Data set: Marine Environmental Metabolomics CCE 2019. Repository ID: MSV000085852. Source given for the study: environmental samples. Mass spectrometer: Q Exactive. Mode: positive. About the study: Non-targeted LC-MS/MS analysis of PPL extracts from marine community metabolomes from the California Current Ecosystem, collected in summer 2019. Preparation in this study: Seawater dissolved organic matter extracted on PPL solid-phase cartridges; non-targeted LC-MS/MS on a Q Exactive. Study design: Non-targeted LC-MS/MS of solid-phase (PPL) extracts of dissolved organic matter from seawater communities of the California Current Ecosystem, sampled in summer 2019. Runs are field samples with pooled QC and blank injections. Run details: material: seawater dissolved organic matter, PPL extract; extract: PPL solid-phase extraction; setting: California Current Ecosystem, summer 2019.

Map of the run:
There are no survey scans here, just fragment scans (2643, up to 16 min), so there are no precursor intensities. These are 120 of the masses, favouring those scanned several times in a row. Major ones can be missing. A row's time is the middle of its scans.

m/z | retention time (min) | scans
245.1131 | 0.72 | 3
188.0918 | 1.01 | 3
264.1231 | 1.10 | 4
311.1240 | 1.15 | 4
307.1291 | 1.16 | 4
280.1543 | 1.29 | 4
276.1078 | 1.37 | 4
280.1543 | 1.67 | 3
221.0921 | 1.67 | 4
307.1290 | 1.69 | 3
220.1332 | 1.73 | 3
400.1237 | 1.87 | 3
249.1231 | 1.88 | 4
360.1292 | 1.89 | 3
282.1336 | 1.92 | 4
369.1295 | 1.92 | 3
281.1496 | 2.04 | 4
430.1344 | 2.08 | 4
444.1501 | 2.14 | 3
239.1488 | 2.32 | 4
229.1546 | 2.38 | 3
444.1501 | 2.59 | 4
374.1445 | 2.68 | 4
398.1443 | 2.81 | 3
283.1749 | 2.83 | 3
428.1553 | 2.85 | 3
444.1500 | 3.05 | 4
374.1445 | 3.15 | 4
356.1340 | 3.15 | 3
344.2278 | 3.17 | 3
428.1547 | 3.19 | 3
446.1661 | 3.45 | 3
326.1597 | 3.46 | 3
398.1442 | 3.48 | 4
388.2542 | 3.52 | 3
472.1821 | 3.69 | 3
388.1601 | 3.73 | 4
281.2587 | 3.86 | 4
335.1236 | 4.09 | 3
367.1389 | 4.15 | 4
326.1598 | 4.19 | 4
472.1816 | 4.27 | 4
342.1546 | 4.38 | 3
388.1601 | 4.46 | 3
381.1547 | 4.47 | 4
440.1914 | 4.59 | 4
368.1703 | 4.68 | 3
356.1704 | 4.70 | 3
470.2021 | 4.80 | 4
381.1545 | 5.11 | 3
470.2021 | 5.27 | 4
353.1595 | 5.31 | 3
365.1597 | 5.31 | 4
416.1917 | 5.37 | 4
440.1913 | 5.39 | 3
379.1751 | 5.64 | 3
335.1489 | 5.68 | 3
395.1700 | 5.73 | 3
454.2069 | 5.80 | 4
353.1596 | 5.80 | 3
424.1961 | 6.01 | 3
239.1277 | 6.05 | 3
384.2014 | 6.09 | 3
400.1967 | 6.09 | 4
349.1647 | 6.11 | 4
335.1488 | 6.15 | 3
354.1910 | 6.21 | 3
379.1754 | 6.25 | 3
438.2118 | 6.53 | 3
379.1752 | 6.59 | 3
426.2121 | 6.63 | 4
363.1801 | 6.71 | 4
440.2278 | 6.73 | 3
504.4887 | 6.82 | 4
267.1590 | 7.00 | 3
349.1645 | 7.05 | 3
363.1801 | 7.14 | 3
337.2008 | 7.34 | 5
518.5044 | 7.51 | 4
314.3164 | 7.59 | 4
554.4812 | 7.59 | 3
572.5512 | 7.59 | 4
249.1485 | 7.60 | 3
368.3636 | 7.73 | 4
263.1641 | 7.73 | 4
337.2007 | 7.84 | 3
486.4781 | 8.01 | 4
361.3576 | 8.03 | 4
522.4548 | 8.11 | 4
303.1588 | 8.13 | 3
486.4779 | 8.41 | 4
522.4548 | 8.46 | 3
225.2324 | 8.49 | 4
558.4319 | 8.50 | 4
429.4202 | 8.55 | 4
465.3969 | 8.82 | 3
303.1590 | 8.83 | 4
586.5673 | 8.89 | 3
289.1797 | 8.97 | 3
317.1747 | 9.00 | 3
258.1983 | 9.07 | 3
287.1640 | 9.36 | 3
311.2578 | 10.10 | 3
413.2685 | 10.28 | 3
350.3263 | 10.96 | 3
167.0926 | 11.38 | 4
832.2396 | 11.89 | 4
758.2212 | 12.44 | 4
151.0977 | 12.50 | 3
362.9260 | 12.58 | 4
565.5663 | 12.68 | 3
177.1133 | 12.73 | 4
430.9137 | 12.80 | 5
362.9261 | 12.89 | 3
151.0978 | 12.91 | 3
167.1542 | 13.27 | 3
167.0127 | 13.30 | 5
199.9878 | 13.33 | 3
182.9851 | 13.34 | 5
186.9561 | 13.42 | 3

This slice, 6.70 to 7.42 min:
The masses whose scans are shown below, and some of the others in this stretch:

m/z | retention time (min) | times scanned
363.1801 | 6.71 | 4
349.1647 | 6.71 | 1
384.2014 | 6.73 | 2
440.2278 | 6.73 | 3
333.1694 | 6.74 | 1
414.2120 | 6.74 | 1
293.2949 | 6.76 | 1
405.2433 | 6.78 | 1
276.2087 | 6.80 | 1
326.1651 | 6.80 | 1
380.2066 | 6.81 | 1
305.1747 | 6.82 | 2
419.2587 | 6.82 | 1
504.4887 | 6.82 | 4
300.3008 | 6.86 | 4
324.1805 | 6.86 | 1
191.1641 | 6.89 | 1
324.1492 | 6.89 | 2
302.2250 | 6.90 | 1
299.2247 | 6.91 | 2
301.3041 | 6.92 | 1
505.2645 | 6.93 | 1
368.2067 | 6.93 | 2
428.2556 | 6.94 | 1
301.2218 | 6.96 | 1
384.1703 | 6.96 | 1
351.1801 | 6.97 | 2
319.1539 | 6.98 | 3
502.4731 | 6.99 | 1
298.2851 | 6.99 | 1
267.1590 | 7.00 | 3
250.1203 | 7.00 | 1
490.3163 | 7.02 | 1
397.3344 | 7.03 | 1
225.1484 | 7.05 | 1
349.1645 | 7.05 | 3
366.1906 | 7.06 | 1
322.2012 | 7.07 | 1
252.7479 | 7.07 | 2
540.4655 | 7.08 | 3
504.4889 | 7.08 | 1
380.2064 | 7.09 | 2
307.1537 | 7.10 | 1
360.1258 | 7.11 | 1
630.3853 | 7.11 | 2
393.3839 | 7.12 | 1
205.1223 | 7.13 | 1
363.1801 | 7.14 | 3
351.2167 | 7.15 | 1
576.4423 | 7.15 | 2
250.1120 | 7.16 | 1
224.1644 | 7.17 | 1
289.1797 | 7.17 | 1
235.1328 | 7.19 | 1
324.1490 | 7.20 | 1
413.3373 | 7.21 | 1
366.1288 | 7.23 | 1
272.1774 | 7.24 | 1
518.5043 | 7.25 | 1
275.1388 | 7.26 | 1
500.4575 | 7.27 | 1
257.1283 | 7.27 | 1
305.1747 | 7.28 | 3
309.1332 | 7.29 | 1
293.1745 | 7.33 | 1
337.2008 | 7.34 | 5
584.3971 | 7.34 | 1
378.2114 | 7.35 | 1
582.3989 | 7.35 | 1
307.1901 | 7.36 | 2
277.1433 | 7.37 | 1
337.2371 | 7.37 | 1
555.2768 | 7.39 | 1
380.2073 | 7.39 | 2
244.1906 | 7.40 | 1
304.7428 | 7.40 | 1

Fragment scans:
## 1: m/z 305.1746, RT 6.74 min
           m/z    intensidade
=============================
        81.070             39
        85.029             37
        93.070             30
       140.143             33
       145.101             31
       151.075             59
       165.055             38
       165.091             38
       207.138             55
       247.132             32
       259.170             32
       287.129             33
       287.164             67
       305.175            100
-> Ion formula C18H25O4+; adduct and structure open. Confidence 1.00.
Peak formulas, by exact mass: m/z 305.175 C18H25O4+ (precursor) | m/z 287.164 C18H23O3+ loss of H2O | m/z 259.170 C17H23O2+ loss of CH2O2 | m/z 207.138 C13H19O2+ loss of C5H6O2 | m/z 165.091 C10H13O2+ | m/z 165.055 C9H9O3+ | m/z 151.075 C9H11O2+ | m/z 93.070 C7H9+ | m/z 85.029 C4H5O2+ | m/z 81.070 C6H9+

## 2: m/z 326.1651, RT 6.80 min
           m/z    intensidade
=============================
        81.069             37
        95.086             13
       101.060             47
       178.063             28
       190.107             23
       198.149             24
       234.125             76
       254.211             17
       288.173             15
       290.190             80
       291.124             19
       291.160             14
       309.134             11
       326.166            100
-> Neutral losses: HCl to 290.190. Low-mass fragments fit 101.060 C5H9O2+, 95.086 C7H11+.

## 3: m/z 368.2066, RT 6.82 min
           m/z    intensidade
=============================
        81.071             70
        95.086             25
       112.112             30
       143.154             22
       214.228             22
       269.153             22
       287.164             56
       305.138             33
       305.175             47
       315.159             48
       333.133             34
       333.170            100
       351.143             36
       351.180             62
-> Ion formula C19H30NO6+; adduct and structure open. Confidence 1.00.
Peak formulas, by exact mass: m/z 351.180 C19H27O6+ loss of NH3 | m/z 315.159 C19H23O4+ loss of 2 H2O + NH3 | m/z 305.175 C18H25O4+ loss of CH5NO2 | m/z 305.138 C17H21O5+ | m/z 287.164 C18H23O3+ | m/z 269.153 C18H21O2+ | m/z 95.086 C7H11+ | m/z 81.071 C6H9+

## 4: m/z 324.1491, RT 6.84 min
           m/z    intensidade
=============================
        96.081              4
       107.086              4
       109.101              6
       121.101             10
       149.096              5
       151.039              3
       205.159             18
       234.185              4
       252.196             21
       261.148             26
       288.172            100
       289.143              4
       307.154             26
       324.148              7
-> Neutral losses: HCl to 288.172. Low-mass fragments fit 149.096 C10H13O+, 109.101 C8H13+.

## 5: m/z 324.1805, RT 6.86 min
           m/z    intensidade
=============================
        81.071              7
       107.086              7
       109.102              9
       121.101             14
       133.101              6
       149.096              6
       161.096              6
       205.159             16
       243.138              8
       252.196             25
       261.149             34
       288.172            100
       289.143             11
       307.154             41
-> Ion formula C17H26NO5+; adduct and structure open. Confidence 0.98.
Peak formulas, by exact mass: m/z 307.154 C17H23O5+ loss of NH3 | m/z 289.143 C17H21O4+ loss of H2O + NH3 | m/z 261.149 C16H21O3+ loss of CH5NO2 | m/z 252.196 C15H26NO2+ loss of C2O3 | m/z 243.138 C16H19O2+ | m/z 205.159 C14H21O+ | m/z 161.096 C11H13O+ | m/z 149.096 C10H13O+ | m/z 109.102 C8H13+ | m/z 107.086 C8H11+ | m/z 81.071 C6H9+

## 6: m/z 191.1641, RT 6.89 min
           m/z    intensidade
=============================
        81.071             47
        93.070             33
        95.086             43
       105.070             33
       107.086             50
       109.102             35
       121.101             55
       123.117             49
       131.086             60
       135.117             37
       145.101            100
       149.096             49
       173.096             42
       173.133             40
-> No confident match or formula.

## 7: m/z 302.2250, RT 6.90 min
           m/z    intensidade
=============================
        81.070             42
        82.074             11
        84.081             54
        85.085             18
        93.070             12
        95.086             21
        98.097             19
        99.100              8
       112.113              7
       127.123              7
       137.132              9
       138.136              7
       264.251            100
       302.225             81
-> Low-mass fragments fit 137.132 C10H17+, 127.123 C7H15N2+, 112.113 C7H14N+, 98.097 C6H12N+, 95.086 C7H11+, 93.070 C7H9+, 84.081 C5H10N+, 81.070 C6H9+.

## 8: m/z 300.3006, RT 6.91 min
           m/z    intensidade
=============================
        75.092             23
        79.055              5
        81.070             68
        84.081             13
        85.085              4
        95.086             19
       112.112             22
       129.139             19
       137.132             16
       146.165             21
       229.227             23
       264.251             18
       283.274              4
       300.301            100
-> C17H38N3O+; most likely C17H37N3O as [M+H]+. No structure assigned. Confidence 0.76.
Peak formulas, by exact mass: m/z 300.301 C17H38N3O+ (precursor) | m/z 283.274 C17H35N2O+ loss of NH3 | m/z 229.227 C13H29N2O+ loss of C4H9N | m/z 146.165 C7H20N3+ | m/z 137.132 C10H17+ | m/z 129.139 C7H17N2+ | m/z 112.112 C7H14N+ | m/z 95.086 C7H11+ | m/z 84.081 C5H10N+ | m/z 81.070 C6H9+ | m/z 79.055 C6H7+ | m/z 75.092 C3H11N2+

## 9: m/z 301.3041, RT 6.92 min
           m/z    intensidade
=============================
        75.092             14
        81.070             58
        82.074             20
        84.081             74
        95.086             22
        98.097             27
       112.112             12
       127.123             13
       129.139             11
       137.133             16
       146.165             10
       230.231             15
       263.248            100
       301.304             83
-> C17H38N3O+; most likely C17H37N3O as [M+H]+. No structure assigned. The selected precursor is its M+1 isotope peak. Confidence 0.72.

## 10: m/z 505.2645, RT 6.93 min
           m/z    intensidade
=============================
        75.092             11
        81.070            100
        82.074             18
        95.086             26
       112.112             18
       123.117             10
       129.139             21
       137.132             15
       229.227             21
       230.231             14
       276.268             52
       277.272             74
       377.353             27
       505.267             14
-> Low-mass fragments fit 137.132 C10H17+, 129.139 C7H17N2+, 123.117 C9H15+, 112.112 C7H14N+, 95.086 C7H11+, 81.070 C6H9+, 75.092 C3H11N2+.

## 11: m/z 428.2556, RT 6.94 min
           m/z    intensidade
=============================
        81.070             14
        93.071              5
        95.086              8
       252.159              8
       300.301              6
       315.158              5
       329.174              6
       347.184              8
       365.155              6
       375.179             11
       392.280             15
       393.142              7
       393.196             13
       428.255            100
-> Neutral losses: HCl to 392.280. Low-mass fragments fit 95.086 C7H11+, 93.071 C7H9+, 81.070 C6H9+.

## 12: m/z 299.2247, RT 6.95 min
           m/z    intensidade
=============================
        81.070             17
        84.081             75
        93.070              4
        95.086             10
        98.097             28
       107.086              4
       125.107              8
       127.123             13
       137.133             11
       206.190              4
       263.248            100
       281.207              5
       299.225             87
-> Neutral losses: HCl to 263.248. Low-mass fragments fit 137.133 C10H17+, 127.123 C7H15N2+, 125.107 C7H13N2+, 98.097 C6H12N+, 95.086 C7H11+, 84.081 C5H10N+, 81.070 C6H9+.

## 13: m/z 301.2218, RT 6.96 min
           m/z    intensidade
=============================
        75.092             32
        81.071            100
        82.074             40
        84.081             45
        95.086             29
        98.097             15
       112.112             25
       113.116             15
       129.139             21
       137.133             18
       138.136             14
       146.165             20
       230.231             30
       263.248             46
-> Low-mass fragments fit 146.165 C7H20N3+, 129.139 C7H17N2+, 112.112 C7H14N+, 98.097 C6H12N+, 95.086 C7H11+, 84.081 C5H10N+, 81.071 C6H9+, 75.092 C3H11N2+.

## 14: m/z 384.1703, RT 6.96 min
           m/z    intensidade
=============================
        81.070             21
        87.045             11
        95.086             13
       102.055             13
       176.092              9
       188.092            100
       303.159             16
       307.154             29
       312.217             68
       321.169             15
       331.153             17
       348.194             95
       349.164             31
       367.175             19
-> Low-mass fragments fit 102.055 C4H8NO2+, 95.086 C7H11+, 87.045 C4H7O2+, 81.070 C6H9+.

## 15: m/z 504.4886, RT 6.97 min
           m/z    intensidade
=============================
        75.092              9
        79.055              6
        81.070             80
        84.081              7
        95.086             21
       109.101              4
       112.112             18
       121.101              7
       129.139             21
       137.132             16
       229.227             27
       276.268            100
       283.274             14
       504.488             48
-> Best ion formula, uncertain: C32H62N3O+. Another ion of the same compound would help confirm this. Confidence 0.75.
Peak formulas, by exact mass: m/z 504.488 C32H62N3O+ (precursor) | m/z 229.227 C13H29N2O+ | m/z 137.132 C10H17+ | m/z 129.139 C7H17N2+ | m/z 112.112 C7H14N+ | m/z 95.086 C7H11+ | m/z 84.081 C5H10N+ | m/z 81.070 C6H9+ | m/z 79.055 C6H7+ | m/z 75.092 C3H11N2+

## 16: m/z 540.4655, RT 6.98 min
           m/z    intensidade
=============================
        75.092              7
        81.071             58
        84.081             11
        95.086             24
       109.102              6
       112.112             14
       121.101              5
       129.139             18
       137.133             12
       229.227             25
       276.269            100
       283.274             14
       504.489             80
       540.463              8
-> Low-mass fragments fit 137.133 C10H17+, 129.139 C7H17N2+, 112.112 C7H14N+, 109.102 C8H13+, 95.086 C7H11+, 84.081 C5H10N+, 81.071 C6H9+, 75.092 C3H11N2+.

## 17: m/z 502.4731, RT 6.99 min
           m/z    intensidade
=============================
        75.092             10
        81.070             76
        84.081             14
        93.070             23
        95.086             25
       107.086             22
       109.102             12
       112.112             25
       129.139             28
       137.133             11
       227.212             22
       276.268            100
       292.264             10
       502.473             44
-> Best ion formula, uncertain: C32H60N3O+. Confidence 0.59.
Peak formulas, by exact mass: m/z 502.473 C32H60N3O+ (precursor) | m/z 292.264 C19H34NO+ | m/z 276.268 C19H34N+ | m/z 227.212 C13H27N2O+ | m/z 137.133 C10H17+ | m/z 129.139 C7H17N2+ | m/z 112.112 C7H14N+ | m/z 109.102 C8H13+ | m/z 107.086 C8H11+ | m/z 95.086 C7H11+ | m/z 93.070 C7H9+ | m/z 84.081 C5H10N+ | m/z 81.070 C6H9+ | m/z 75.092 C3H11N2+

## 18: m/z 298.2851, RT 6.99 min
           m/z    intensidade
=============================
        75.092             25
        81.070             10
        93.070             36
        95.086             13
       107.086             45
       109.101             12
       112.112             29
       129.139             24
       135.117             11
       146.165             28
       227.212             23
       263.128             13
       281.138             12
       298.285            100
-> Formula candidates: C17H36N3O+ 0.90. If right, neutral C17H35N3O, [M+H]+. Assuming C17H36N3O+: assigned ions: 227.212 C13H27N2O+, 146.165 C7H20N3+, 135.117 C10H15+, 129.139 C7H17N2+, 112.112 C7H14N+, 109.101 C8H13+, 107.086 C8H11+, 95.086 C7H11+, 93.070 C7H9+, 81.070 C6H9+, 75.092 C3H11N2+.

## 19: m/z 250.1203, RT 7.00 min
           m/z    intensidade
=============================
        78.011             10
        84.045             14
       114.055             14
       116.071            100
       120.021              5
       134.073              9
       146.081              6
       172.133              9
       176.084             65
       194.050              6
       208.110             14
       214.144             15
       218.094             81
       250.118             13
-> C11H21ClNO3+; most likely C11H20ClNO3 as [M+H]+. No structure assigned. Confidence 0.88.
Peak formulas, by exact mass: m/z 250.118 C11H21ClNO3+ (precursor) | m/z 218.094 C10H17ClNO2+ loss of CH4O | m/z 214.144 C11H20NO3+ loss of HCl | m/z 208.110 C9H19ClNO2+ loss of C2H2O | m/z 176.084 C8H15ClNO+ loss of C3H6O2 | m/z 172.133 C9H18NO2+ loss of C2H3ClO | m/z 146.081 C6H12NO3+ | m/z 134.073 C6H13ClN+ | m/z 120.021 C4H7ClNO+ | m/z 116.071 C5H10NO2+ | m/z 114.055 C5H8NO2+ | m/z 84.045 C4H6NO+ | m/z 78.011 C2H5ClN+

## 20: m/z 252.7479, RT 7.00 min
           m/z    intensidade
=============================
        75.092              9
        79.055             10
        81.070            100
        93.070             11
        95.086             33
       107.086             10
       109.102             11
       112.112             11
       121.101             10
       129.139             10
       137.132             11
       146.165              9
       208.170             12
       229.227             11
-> Unknown.

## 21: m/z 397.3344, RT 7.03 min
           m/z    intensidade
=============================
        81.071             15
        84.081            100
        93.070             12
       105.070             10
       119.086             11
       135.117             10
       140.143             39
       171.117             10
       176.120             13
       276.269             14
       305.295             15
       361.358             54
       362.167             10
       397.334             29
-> Low-mass fragments fit 140.143 C9H18N+, 135.117 C10H15+, 119.086 C9H11+, 105.070 C8H9+, 93.070 C7H9+, 84.081 C5H10N+, 81.071 C6H9+.

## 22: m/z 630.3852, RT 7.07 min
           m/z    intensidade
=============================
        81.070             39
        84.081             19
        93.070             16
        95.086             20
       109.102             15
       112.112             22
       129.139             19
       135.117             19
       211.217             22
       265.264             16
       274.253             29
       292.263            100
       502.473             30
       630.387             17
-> Low-mass fragments fit 135.117 C10H15+, 129.139 C7H17N2+, 112.112 C7H14N+, 109.102 C8H13+, 95.086 C7H11+, 93.070 C7H9+, 84.081 C5H10N+, 81.070 C6H9+.

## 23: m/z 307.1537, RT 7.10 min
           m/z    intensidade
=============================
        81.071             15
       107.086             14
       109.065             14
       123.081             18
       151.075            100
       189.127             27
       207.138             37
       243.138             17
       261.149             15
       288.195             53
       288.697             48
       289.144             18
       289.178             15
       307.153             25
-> C17H23O5+; most likely C17H22O5 as [M+H]+. No structure assigned. Confidence 0.77.
Possible structures for C17H22O5 [M+H]+ (probability): Tenulin, CC1CC2OC(=O)C3(C)C2C(OC3(C)O)C2(C)C(=O)C=CC12 (13%) | none of these (87%)
Peak formulas, by exact mass: m/z 307.153 C17H23O5+ (precursor) | m/z 289.144 C17H21O4+ loss of H2O | m/z 261.149 C16H21O3+ loss of CH2O2 | m/z 243.138 C16H19O2+ loss of CH2O2 + H2O | m/z 207.138 C13H19O2+ | m/z 189.127 C13H17O+ | m/z 151.075 C9H11O2+ | m/z 123.081 C8H11O+ | m/z 109.065 C7H9O+ | m/z 107.086 C8H11+ | m/z 81.071 C6H9+

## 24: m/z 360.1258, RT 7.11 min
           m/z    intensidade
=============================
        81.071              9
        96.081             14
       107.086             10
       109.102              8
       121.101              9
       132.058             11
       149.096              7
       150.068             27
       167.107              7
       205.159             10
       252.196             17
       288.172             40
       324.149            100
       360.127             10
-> Neutral losses: HCl to 324.149. Low-mass fragments fit 149.096 C10H13O+, 109.102 C8H13+, 107.086 C8H11+, 96.081 C6H10N+, 81.071 C6H9+.

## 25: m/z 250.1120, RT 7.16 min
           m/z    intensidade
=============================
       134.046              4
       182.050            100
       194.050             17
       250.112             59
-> Tentatively N-(3-methylbut-2-enyl)-2-methylsulfanyl-7H-purin-6-amine, CSc1nc(NCC=C(C)C)c2[nH]cnc2n1 (C11H15N5S, [M+H]+). Confidence 0.61.
Possible structures for C11H15N5S [M+H]+ (probability): N-(3-methylbut-2-enyl)-2-methylsulfanyl-7H-purin-6-amine, CSc1nc(NCC=C(C)C)c2[nH]cnc2n1 (61%) | none of these (39%)
Peak formulas, by exact mass: m/z 250.112 C11H16N5S+ (precursor) | m/z 194.050 C7H8N5S+ loss of C4H8 | m/z 182.050 C6H8N5S+ loss of C5H8 | m/z 134.046 C5H4N5+

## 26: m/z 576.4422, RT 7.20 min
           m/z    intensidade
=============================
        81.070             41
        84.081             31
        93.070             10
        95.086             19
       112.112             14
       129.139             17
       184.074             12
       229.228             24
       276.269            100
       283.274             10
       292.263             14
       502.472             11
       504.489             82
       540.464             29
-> Low-mass fragments fit 129.139 C7H17N2+, 112.112 C7H14N+, 95.086 C7H11+, 93.070 C7H9+, 84.081 C5H10N+, 81.070 C6H9+.

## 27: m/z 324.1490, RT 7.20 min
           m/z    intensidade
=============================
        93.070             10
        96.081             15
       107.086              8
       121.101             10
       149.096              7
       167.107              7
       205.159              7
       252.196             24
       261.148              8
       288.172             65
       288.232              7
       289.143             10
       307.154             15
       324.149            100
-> Neutral losses: HCl to 288.172. Low-mass fragments fit 149.096 C10H13O+, 107.086 C8H11+, 96.081 C6H10N+, 93.070 C7H9+.

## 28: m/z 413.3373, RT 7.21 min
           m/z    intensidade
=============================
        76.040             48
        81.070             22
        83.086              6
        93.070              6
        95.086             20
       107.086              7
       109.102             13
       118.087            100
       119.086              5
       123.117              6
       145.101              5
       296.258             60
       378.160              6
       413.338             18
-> C23H45N2O4+; most likely C23H44N2O4 as [M+H]+. No structure assigned. Confidence 0.85. Class: Carboxylic acids and derivatives.
Peak formulas, by exact mass: m/z 413.338 C23H45N2O4+ (precursor) | m/z 296.258 C18H34NO2+ | m/z 123.117 C9H15+ | m/z 119.086 C9H11+ | m/z 118.087 C5H12NO2+ | m/z 109.102 C8H13+ | m/z 107.086 C8H11+ | m/z 95.086 C7H11+ | m/z 93.070 C7H9+ | m/z 83.086 C6H11+ | m/z 81.070 C6H9+ | m/z 76.040 C2H6NO2+

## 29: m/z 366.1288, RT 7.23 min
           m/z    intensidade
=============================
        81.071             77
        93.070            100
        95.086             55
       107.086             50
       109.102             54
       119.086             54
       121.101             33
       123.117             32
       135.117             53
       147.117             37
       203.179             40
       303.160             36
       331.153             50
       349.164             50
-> Formula candidates: C19H25ClNO2S+ 0.08. Low-mass fragments fit 147.117 C11H15+, 135.117 C10H15+, 123.117 C9H15+, 119.086 C9H11+, 109.102 C8H13+, 107.086 C8H11+, 95.086 C7H11+, 93.070 C7H9+, 81.071 C6H9+.

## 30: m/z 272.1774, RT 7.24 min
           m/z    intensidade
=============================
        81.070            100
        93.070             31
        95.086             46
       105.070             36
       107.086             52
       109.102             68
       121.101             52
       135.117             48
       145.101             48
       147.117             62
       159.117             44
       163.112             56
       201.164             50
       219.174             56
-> Formula candidates: C14H27NO2P+ 0.57. If right, neutral C14H26NO2P, [M+H]+. Low-mass fragments fit 159.117 C12H15+, 147.117 C11H15+, 135.117 C10H15+, 109.102 C8H13+, 107.086 C8H11+, 105.070 C8H9+, 95.086 C7H11+, 93.070 C7H9+, 81.070 C6H9+.

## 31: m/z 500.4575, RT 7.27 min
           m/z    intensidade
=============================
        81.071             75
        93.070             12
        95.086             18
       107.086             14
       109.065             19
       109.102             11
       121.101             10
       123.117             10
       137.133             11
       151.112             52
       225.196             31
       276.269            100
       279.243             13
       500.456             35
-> C32H58N3O+; most likely C32H57N3O as [M+H]+. No structure assigned. Confidence 0.79.
Peak formulas, by exact mass: m/z 500.456 C32H58N3O+ (precursor) | m/z 279.243 C17H31N2O+ | m/z 276.269 C19H34N+ | m/z 225.196 C13H25N2O+ | m/z 151.112 C10H15O+ | m/z 137.133 C10H17+ | m/z 123.117 C9H15+ | m/z 109.102 C8H13+ | m/z 109.065 C7H9O+ | m/z 107.086 C8H11+ | m/z 95.086 C7H11+ | m/z 93.070 C7H9+ | m/z 81.071 C6H9+

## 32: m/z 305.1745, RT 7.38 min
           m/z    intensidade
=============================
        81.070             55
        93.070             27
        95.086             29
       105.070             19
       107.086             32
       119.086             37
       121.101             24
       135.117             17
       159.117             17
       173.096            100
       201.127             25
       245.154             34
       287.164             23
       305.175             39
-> Ion formula C18H25O4+; adduct and structure open. Confidence 0.99.
Peak formulas, by exact mass: m/z 305.175 C18H25O4+ (precursor) | m/z 287.164 C18H23O3+ loss of H2O | m/z 245.154 C16H21O2+ loss of C2H4O2 | m/z 201.127 C14H17O+ | m/z 173.096 C12H13O+ | m/z 159.117 C12H15+ | m/z 135.117 C10H15+ | m/z 119.086 C9H11+ | m/z 107.086 C8H11+ | m/z 105.070 C8H9+ | m/z 95.086 C7H11+ | m/z 93.070 C7H9+ | m/z 81.070 C6H9+

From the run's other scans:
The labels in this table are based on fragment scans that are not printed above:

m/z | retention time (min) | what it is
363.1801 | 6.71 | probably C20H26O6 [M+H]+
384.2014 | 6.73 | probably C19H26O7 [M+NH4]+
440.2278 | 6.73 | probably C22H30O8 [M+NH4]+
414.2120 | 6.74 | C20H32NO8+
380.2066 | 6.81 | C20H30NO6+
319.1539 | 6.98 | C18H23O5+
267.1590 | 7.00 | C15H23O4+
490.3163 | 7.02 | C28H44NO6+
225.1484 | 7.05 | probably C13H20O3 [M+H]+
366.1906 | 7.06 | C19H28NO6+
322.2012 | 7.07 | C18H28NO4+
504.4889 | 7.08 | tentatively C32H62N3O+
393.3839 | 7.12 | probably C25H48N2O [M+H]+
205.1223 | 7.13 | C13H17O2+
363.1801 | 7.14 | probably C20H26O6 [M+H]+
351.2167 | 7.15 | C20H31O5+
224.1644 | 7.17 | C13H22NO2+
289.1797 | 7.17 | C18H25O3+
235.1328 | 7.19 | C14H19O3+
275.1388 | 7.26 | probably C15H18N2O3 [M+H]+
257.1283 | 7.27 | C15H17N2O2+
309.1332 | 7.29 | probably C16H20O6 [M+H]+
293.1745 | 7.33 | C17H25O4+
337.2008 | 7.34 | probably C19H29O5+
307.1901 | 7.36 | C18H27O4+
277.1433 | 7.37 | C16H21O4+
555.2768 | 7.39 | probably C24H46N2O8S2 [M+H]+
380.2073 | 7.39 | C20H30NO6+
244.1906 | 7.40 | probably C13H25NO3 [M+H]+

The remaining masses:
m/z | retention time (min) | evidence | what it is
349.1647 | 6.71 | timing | probably [M+H-H2O]+ of the molecule that gives 384.2014 (C19H26O7)
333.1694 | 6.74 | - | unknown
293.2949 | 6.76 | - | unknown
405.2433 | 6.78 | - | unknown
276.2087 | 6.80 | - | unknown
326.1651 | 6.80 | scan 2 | unknown
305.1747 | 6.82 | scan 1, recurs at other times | C18H25O4+ (perhaps background, or a peak's tail)
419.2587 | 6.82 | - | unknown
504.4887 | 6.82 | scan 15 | tentatively C32H62N3O+
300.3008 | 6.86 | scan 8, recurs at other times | probably C17H37N3O [M+H]+ (perhaps background, or a peak's tail)
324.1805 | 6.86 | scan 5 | C17H26NO5+
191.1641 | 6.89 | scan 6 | unknown
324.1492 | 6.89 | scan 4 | unknown
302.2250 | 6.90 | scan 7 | unknown
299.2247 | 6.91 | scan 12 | unknown
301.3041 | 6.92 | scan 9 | perhaps an isotope peak of C17H38N3O+
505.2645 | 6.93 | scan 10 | unknown
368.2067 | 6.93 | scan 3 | C19H30NO6+
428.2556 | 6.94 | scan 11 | unknown
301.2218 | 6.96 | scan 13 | unknown
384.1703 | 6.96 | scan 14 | unknown
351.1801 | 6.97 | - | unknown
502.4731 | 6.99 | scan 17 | tentatively C32H60N3O+
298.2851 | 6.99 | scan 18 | unknown
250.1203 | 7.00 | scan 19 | probably C11H20ClNO3 [M+H]+
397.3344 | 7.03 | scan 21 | unknown
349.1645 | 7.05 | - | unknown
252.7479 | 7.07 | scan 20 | unknown
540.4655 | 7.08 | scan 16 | unknown
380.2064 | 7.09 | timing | probably [M+NH4]+ of the molecule that gives 363.1801 (C20H26O6)
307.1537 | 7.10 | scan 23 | probably C17H22O5 [M+H]+
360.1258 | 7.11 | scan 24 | unknown
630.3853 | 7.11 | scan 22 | unknown
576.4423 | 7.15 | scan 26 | unknown
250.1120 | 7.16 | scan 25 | tentatively N-(3-methylbut-2-enyl)-2-methylsulfanyl-7H-purin-6-amine, C11H15N5S [M+H]+
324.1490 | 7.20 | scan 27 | unknown
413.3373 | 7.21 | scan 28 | probably C23H44N2O4 [M+H]+
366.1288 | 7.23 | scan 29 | unknown
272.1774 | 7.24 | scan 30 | unknown
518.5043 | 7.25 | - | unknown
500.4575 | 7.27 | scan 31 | probably C32H57N3O [M+H]+
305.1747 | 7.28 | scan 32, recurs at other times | C18H25O4+ (perhaps background, or a peak's tail)
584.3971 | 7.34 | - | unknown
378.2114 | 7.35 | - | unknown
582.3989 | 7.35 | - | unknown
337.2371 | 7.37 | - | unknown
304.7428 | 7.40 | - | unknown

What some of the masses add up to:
- At 6.73 min, 2 masses probably come from one molecule, C19H26O7: 384.2014 [M+NH4]+ and 349.1647 [M+H-H2O]+.
- At 7.14 min, 2 masses probably come from one molecule, C20H26O6: 363.1801 [M+H]+ and 380.2064 [M+NH4]+.